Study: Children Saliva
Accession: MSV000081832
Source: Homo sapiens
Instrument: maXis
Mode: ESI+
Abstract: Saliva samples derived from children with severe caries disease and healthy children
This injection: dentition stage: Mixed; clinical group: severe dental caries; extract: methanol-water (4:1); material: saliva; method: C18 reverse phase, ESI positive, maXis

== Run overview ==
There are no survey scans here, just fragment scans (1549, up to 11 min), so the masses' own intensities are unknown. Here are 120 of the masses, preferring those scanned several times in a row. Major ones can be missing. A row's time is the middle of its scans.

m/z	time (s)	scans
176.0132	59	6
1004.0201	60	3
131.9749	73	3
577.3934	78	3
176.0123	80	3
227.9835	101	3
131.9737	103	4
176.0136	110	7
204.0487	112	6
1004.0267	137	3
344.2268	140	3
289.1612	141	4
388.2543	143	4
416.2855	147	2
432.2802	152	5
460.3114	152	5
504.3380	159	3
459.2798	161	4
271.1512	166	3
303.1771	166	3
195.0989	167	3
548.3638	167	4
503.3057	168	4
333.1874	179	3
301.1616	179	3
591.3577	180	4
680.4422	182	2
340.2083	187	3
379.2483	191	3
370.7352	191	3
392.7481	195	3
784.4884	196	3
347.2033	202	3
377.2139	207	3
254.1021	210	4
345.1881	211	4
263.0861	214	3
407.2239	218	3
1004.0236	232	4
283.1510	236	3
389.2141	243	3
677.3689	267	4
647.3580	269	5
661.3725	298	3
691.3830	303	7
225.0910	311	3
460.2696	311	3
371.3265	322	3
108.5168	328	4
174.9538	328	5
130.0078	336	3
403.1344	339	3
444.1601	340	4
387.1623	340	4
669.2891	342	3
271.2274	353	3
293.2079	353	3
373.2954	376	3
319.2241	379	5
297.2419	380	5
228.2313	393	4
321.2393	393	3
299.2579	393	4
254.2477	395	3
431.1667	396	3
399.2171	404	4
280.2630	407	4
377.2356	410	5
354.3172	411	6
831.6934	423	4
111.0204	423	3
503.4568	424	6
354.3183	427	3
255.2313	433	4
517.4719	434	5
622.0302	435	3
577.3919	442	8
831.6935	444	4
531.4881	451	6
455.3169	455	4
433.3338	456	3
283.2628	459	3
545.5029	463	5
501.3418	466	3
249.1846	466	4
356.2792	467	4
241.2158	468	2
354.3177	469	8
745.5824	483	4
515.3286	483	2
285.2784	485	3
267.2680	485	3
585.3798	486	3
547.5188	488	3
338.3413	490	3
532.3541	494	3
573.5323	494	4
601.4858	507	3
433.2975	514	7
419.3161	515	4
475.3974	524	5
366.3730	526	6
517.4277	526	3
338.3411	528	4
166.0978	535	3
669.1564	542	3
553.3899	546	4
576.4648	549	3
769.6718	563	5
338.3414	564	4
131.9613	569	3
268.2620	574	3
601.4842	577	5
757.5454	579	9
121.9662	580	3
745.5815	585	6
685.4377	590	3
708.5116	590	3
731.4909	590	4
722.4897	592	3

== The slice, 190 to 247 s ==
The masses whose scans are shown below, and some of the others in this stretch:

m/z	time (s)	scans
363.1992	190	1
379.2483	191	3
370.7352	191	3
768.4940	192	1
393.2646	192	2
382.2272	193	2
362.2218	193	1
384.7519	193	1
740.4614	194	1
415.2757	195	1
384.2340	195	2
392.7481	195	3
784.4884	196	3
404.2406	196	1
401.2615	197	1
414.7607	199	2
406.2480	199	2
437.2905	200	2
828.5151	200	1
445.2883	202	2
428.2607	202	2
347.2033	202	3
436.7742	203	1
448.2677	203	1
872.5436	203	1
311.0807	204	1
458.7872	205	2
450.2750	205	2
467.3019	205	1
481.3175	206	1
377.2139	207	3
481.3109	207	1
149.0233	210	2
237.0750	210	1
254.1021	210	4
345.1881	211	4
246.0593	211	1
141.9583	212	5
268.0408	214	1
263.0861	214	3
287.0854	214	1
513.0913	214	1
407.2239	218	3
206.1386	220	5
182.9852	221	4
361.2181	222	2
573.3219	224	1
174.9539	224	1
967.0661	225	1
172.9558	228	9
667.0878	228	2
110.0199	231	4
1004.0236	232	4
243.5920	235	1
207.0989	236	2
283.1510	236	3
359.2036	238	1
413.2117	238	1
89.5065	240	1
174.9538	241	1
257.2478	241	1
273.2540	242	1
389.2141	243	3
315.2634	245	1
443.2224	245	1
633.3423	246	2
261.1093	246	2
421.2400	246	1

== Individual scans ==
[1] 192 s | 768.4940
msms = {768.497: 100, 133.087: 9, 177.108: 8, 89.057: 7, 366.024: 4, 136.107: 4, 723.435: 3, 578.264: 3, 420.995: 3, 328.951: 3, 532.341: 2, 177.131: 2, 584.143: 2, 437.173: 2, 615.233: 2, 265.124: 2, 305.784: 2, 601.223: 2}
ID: Mass differences fit C2H7N to 723.435. Small ions: 133.087 C6H13O3+. Often a marker: 133.087 (polyethylene glycol unit); isomers are possible.

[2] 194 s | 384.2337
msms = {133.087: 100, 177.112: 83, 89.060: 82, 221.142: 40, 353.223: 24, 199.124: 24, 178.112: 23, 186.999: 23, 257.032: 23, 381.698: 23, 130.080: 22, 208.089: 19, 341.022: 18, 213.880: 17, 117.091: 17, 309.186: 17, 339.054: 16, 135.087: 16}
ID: Small ions: 133.087 C6H13O3+, 89.060 C4H9O2+. Often a marker: 133.087 (polyethylene glycol unit), 89.060 (polyethylene glycol unit); isomers are possible.

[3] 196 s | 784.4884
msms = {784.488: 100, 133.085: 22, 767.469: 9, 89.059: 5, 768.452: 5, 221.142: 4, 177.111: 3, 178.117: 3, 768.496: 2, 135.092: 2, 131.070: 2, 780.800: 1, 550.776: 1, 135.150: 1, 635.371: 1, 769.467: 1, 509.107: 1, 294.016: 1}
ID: Tentative composition C34H74NO18+. A better scan would help confirm this.

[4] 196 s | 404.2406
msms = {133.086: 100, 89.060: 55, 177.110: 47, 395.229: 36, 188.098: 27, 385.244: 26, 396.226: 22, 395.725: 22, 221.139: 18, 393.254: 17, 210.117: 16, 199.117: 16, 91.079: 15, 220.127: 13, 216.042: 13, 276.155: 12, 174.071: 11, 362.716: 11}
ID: Small ions: 89.060 C4H9O2+. Often a marker: 89.060 (polyethylene glycol unit); isomers are possible.

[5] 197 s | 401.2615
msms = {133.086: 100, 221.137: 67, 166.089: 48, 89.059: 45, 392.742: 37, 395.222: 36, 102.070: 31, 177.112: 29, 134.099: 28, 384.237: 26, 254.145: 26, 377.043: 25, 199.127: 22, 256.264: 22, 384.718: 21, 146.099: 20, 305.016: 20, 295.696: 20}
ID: Small ions: 133.086 C6H13O3+, 89.059 C4H9O2+. Often a marker: 133.086 (polyethylene glycol unit), 89.059 (polyethylene glycol unit); isomers are possible.

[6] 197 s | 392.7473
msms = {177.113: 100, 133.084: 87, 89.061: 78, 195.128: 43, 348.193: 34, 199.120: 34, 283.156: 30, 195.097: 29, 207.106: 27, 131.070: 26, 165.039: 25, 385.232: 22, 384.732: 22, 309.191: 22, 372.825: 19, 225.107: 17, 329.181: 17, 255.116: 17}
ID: Small ions: 89.061 C4H9O2+. Often a marker: 89.061 (polyethylene glycol unit); isomers are possible.

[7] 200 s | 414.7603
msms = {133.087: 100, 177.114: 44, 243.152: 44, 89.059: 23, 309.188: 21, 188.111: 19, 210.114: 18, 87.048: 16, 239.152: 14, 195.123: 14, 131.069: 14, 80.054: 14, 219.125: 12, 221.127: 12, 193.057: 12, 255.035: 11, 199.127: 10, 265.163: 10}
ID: Small ions: 133.087 C6H13O3+, 89.059 C4H9O2+. Often a marker: 133.087 (polyethylene glycol unit), 89.059 (polyethylene glycol unit); isomers are possible.

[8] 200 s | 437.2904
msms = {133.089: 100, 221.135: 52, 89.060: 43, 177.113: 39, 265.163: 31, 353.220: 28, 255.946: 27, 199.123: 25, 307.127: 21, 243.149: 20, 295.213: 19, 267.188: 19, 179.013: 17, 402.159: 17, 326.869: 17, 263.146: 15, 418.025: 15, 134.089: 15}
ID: Tentative composition C25H41O6+. A better scan would help confirm this. Some main peaks are unassigned, so the spectrum may be mixed.

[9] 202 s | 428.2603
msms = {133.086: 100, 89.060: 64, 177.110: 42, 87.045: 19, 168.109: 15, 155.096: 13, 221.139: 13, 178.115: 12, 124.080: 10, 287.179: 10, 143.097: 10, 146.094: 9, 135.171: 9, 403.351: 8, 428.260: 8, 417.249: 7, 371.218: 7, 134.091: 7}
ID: Small ions: 89.060 C4H9O2+, 87.045 C4H7O2+. Often a marker: 89.060 (polyethylene glycol unit); isomers are possible.

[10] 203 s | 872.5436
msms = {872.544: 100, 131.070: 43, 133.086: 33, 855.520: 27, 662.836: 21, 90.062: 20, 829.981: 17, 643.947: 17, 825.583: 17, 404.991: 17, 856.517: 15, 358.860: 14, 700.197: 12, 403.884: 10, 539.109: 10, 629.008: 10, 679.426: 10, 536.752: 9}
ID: Mass differences fit NH3 to 855.520. Small ions: 133.086 C6H13O3+. Often a marker: 133.086 (polyethylene glycol unit); isomers are possible.

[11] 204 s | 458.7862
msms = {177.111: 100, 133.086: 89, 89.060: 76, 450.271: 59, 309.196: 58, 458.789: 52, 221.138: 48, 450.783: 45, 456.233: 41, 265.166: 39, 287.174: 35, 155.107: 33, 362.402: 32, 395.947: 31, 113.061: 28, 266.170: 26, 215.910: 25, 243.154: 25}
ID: Small ions: 155.107 C9H15O2+, 133.086 C6H13O3+, 89.060 C4H9O2+. Often a marker: 133.086 (polyethylene glycol unit), 89.060 (polyethylene glycol unit); isomers are possible.

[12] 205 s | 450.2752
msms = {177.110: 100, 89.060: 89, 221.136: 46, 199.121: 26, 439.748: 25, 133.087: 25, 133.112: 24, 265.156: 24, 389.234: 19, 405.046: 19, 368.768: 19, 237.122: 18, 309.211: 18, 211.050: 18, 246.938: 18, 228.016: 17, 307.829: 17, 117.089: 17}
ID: Small ions: 133.087 C6H13O3+, 89.060 C4H9O2+. Often a marker: 133.087 (polyethylene glycol unit), 89.060 (polyethylene glycol unit); isomers are possible.

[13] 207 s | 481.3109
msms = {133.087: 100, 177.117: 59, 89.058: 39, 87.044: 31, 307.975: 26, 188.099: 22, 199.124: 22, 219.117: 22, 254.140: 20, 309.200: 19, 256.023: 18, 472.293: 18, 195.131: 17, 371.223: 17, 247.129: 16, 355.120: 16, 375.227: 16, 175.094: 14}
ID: Tentative composition C25H46NaO7+. This spectrum alone may not be enough to confirm it. Some main peaks are unassigned, so the spectrum may be mixed.

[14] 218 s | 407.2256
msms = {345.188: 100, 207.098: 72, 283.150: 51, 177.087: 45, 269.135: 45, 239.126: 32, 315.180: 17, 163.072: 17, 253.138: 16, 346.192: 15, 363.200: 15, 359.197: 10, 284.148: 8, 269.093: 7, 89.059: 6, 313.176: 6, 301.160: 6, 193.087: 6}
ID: Tentative composition C15H31N6O7+. Confidence 0.63.
Chance of each structure for C15H30N6O7 [M+H]+:
- COCOCN(COC)c1nc(N(CO)COC)nc(N(COC)COC)n1: 0.26
- other: 0.74
Peak assignments:
- m/z 345.188 C13H25N6O5+ loss of C2H6O2
- m/z 315.180 C14H25N3O5+•
- m/z 301.160 C11H21N6O4+
- m/z 283.150 C10H23N2O7+
- m/z 269.135 C9H21N2O7+
- m/z 177.087 C6H13N2O4+
- m/z 89.059 C4H9O2+

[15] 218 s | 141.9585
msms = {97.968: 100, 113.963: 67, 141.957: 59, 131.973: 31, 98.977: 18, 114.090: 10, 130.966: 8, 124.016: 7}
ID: Reads as inorganic or metal-containing ion. Confidence 0.80.

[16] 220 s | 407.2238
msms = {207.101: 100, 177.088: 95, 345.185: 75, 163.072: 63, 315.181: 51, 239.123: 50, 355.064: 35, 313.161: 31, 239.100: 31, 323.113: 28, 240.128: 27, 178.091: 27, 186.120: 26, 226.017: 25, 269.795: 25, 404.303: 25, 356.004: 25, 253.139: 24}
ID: Tentative composition C15H31N6O7+. A better scan would help confirm this.

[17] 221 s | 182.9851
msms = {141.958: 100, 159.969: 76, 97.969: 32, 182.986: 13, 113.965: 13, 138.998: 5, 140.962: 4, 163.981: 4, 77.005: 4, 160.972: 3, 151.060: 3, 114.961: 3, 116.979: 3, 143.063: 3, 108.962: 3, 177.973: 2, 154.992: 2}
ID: Reads as inorganic or metal-containing ion. Confidence 0.80.

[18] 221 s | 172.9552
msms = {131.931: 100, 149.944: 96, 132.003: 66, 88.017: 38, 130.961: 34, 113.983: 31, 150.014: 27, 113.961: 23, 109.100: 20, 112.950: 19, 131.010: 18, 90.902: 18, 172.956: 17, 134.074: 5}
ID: Reads as inorganic or metal-containing ion. Confidence 0.80.

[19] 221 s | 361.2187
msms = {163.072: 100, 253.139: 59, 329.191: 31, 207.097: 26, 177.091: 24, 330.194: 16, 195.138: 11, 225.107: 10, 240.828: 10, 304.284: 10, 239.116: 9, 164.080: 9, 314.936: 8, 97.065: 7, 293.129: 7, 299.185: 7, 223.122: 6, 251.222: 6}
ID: Tentative composition C14H29N6O5+. Confidence 0.65. Class: Organonitrogen compounds.
Chance of each structure for C14H28N6O5 [M+H]+:
- COCN(COC)c1nc(N(C)CCO)nc(N(COC)COC)n1: 0.10
- COCN(C)c1nc(N(CCO)COC)nc(N(COC)COC)n1: 0.04
- COCN(C)c1nc(N(CCO)CCO)nc(N(CCO)COC)n1: 0.03
- other: 0.83
Peak assignments:
- m/z 329.191 C13H25N6O4+ loss of CH4O
- m/z 207.097 C7H15N2O5+
- m/z 163.072 C6H7N6+
- m/z 97.065 C6H9O+

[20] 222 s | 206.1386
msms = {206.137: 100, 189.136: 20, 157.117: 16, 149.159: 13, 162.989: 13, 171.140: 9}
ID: Ion C9H20NO4+, likely [M+H]+ of C9H19NO4; structure open.

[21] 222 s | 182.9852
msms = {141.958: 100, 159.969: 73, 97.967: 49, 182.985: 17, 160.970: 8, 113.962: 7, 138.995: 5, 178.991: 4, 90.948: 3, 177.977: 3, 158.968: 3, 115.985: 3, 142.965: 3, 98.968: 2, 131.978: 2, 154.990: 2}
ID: Reads as inorganic or metal-containing ion. Confidence 0.80.

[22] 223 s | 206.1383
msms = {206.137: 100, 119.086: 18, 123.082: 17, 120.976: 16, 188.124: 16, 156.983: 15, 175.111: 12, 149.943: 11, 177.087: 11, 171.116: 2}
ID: Tentative composition C9H20NO4+.

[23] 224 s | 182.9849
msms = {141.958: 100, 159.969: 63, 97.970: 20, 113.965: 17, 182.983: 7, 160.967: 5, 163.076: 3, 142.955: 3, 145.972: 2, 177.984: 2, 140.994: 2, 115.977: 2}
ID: Reads as inorganic or metal-containing ion. Confidence 0.80.

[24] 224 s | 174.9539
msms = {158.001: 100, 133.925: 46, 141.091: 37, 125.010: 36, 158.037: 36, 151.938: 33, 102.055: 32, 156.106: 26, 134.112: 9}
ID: Reads as inorganic or metal-containing ion. A better scan would help confirm this. Confidence 0.77.

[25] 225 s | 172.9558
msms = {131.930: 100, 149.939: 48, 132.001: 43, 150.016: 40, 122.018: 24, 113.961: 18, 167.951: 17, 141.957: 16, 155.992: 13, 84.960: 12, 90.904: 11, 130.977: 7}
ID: Reads as inorganic or metal-containing ion. Confidence 0.80.

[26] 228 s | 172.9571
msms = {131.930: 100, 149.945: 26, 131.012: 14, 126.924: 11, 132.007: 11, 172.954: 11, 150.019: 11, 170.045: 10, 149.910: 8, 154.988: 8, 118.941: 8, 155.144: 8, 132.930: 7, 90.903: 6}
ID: Reads as inorganic or metal-containing ion. Confidence 0.80.

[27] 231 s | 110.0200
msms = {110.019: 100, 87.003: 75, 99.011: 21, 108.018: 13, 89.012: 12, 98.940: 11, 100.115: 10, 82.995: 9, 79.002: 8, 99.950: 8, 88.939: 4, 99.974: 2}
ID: Reads as inorganic or metal-containing ion. A better scan would help confirm this. Confidence 0.80.

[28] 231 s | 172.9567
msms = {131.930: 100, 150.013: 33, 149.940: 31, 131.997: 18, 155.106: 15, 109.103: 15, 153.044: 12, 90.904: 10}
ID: Reads as inorganic or metal-containing ion. Confidence 0.80.

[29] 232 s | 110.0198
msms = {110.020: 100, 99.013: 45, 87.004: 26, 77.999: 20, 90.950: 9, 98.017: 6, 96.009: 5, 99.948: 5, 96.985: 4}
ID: Reads as inorganic or metal-containing ion. A better scan would help confirm this. Confidence 0.80.

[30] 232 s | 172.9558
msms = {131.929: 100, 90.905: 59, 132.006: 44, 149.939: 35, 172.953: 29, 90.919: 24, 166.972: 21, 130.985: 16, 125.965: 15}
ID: Reads as inorganic or metal-containing ion. Confidence 0.80.

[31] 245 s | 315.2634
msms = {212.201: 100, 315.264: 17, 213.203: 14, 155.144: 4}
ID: Tentatively 2-[3-(decanoylamino)propyl-dimethylazaniumyl]acetate, CCCCCCCCCC(=O)NCCC[N+](C)(C)CC(=O)[O-] (C17H34N2O3, [M+H]+). Confidence 0.54.
Chance of each structure for C17H34N2O3 [M+H]+:
- 2-[3-(decanoylamino)propyl-dimethylazaniumyl]acetate, CCCCCCCCCC(=O)NCCC[N+](C)(C)CC(=O)[O-]: 0.54
- other: 0.46
Peak assignments:
- m/z 315.264 C17H35N2O3+ precursor
- m/z 212.201 C13H26NO+

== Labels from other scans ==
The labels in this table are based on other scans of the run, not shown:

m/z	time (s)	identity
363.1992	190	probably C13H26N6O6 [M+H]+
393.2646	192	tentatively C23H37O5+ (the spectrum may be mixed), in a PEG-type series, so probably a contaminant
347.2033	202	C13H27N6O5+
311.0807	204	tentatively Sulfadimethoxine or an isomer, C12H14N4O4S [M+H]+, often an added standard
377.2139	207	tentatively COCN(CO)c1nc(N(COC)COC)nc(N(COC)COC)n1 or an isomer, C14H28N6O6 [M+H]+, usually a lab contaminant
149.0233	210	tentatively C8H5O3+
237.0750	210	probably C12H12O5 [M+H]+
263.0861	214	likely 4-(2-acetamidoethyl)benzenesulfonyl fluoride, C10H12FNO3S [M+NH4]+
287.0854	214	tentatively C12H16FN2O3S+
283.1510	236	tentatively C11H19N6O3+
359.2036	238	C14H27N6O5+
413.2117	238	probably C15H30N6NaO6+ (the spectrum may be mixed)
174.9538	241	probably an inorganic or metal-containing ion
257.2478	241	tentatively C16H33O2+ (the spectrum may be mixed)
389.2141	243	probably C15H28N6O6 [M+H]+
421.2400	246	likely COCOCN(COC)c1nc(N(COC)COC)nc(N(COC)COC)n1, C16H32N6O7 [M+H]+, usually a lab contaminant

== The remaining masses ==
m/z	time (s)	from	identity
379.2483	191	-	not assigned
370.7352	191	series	probably an ethoxylated polymer, one of a series with steps of C2H4O
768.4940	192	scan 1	not assigned
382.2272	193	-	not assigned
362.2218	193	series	probably an ethoxylated polymer, one of a series with steps of C2H4O
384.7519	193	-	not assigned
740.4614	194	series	probably an ethoxylated polymer, one of a series with steps of C2H4O
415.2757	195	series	probably an ethoxylated polymer, one of a series with steps of C2H4O
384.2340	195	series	probably an ethoxylated polymer, one of a series with steps of C2H4O
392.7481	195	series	probably an ethoxylated polymer, one of a series with steps of C2H4O
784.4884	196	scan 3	tentatively C34H74NO18+, in a PEG-type series, so probably a contaminant
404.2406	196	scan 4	not assigned
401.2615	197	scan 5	not assigned
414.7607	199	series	probably an ethoxylated polymer, one of a series with steps of C2H4O
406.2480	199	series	probably an ethoxylated polymer, one of a series with steps of C2H4O
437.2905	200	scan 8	tentatively C25H41O6+ (the spectrum may be mixed), in a PEG-type series, so probably a contaminant
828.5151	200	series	probably an ethoxylated polymer, one of a series with steps of C2H4O
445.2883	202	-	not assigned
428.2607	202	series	probably an ethoxylated polymer, one of a series with steps of C2H4O
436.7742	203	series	probably an ethoxylated polymer, one of a series with steps of C2H4O
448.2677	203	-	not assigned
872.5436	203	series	probably an ethoxylated polymer, one of a series with steps of C2H4O
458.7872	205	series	probably an ethoxylated polymer, one of a series with steps of C2H4O
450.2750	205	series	probably an ethoxylated polymer, one of a series with steps of C2H4O
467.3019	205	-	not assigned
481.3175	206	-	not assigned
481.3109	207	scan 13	tentatively C25H46NaO7+ (the spectrum may be mixed)
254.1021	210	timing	probably [M+NH4]+ of the molecule that gives 237.0750 (C12H12O5)
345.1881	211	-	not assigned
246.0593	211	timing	probably [M+H]+ of the molecule that gives 263.0861 (likely 4-(2-acetamidoethyl)benzenesulfonyl fluoride)
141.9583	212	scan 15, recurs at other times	probably an inorganic or metal-containing ion (perhaps background, or a peak's tail)
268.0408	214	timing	probably [M+Na]+ of the molecule that gives 263.0861 (likely 4-(2-acetamidoethyl)benzenesulfonyl fluoride)
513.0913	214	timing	probably [2M+Na]+ of the molecule that gives 263.0861 (likely 4-(2-acetamidoethyl)benzenesulfonyl fluoride)
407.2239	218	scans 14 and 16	tentatively C15H31N6O7+
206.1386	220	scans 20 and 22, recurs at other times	probably C9H19NO4 [M+H]+ (perhaps background, or a peak's tail)
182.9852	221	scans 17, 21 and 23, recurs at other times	probably an inorganic or metal-containing ion (perhaps background, or a peak's tail)
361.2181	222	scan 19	tentatively C14H29N6O5+
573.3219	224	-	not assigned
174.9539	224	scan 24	probably an inorganic or metal-containing ion
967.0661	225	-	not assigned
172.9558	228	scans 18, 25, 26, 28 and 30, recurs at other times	probably an inorganic or metal-containing ion (perhaps background, or a peak's tail)
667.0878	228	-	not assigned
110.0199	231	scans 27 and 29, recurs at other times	probably an inorganic or metal-containing ion (perhaps background, or a peak's tail)
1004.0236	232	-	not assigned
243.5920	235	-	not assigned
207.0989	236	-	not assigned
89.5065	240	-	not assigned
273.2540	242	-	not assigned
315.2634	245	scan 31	tentatively 2-[3-(decanoylamino)propyl-dimethylazaniumyl]acetate, C17H34N2O3 [M+H]+, usually a lab contaminant
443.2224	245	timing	probably [M+Na]+ of the molecule that gives 421.2400 (likely COCOCN(COC)c1nc(N(COC)COC)nc(N(COC)COC)n1), usually a lab contaminant
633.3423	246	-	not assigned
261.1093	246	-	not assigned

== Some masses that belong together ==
- At 210 s, 2 masses probably come from one molecule, C12H12O5: 237.0750 [M+H]+ and 254.1021 [M+NH4]+.
- At 214 s, 4 masses probably come from one molecule, likely 4-(2-acetamidoethyl)benzenesulfonyl fluoride (C10H12FNO3S): 263.0861 [M+NH4]+, 246.0593 [M+H]+, 268.0408 [M+Na]+ and 513.0913 [2M+Na]+.
- At 246 s, 2 masses probably come from one molecule, likely COCOCN(COC)c1nc(N(COC)COC)nc(N(COC)COC)n1 (C16H32N6O7), usually a lab contaminant: 421.2400 [M+H]+ and 443.2224 [M+Na]+.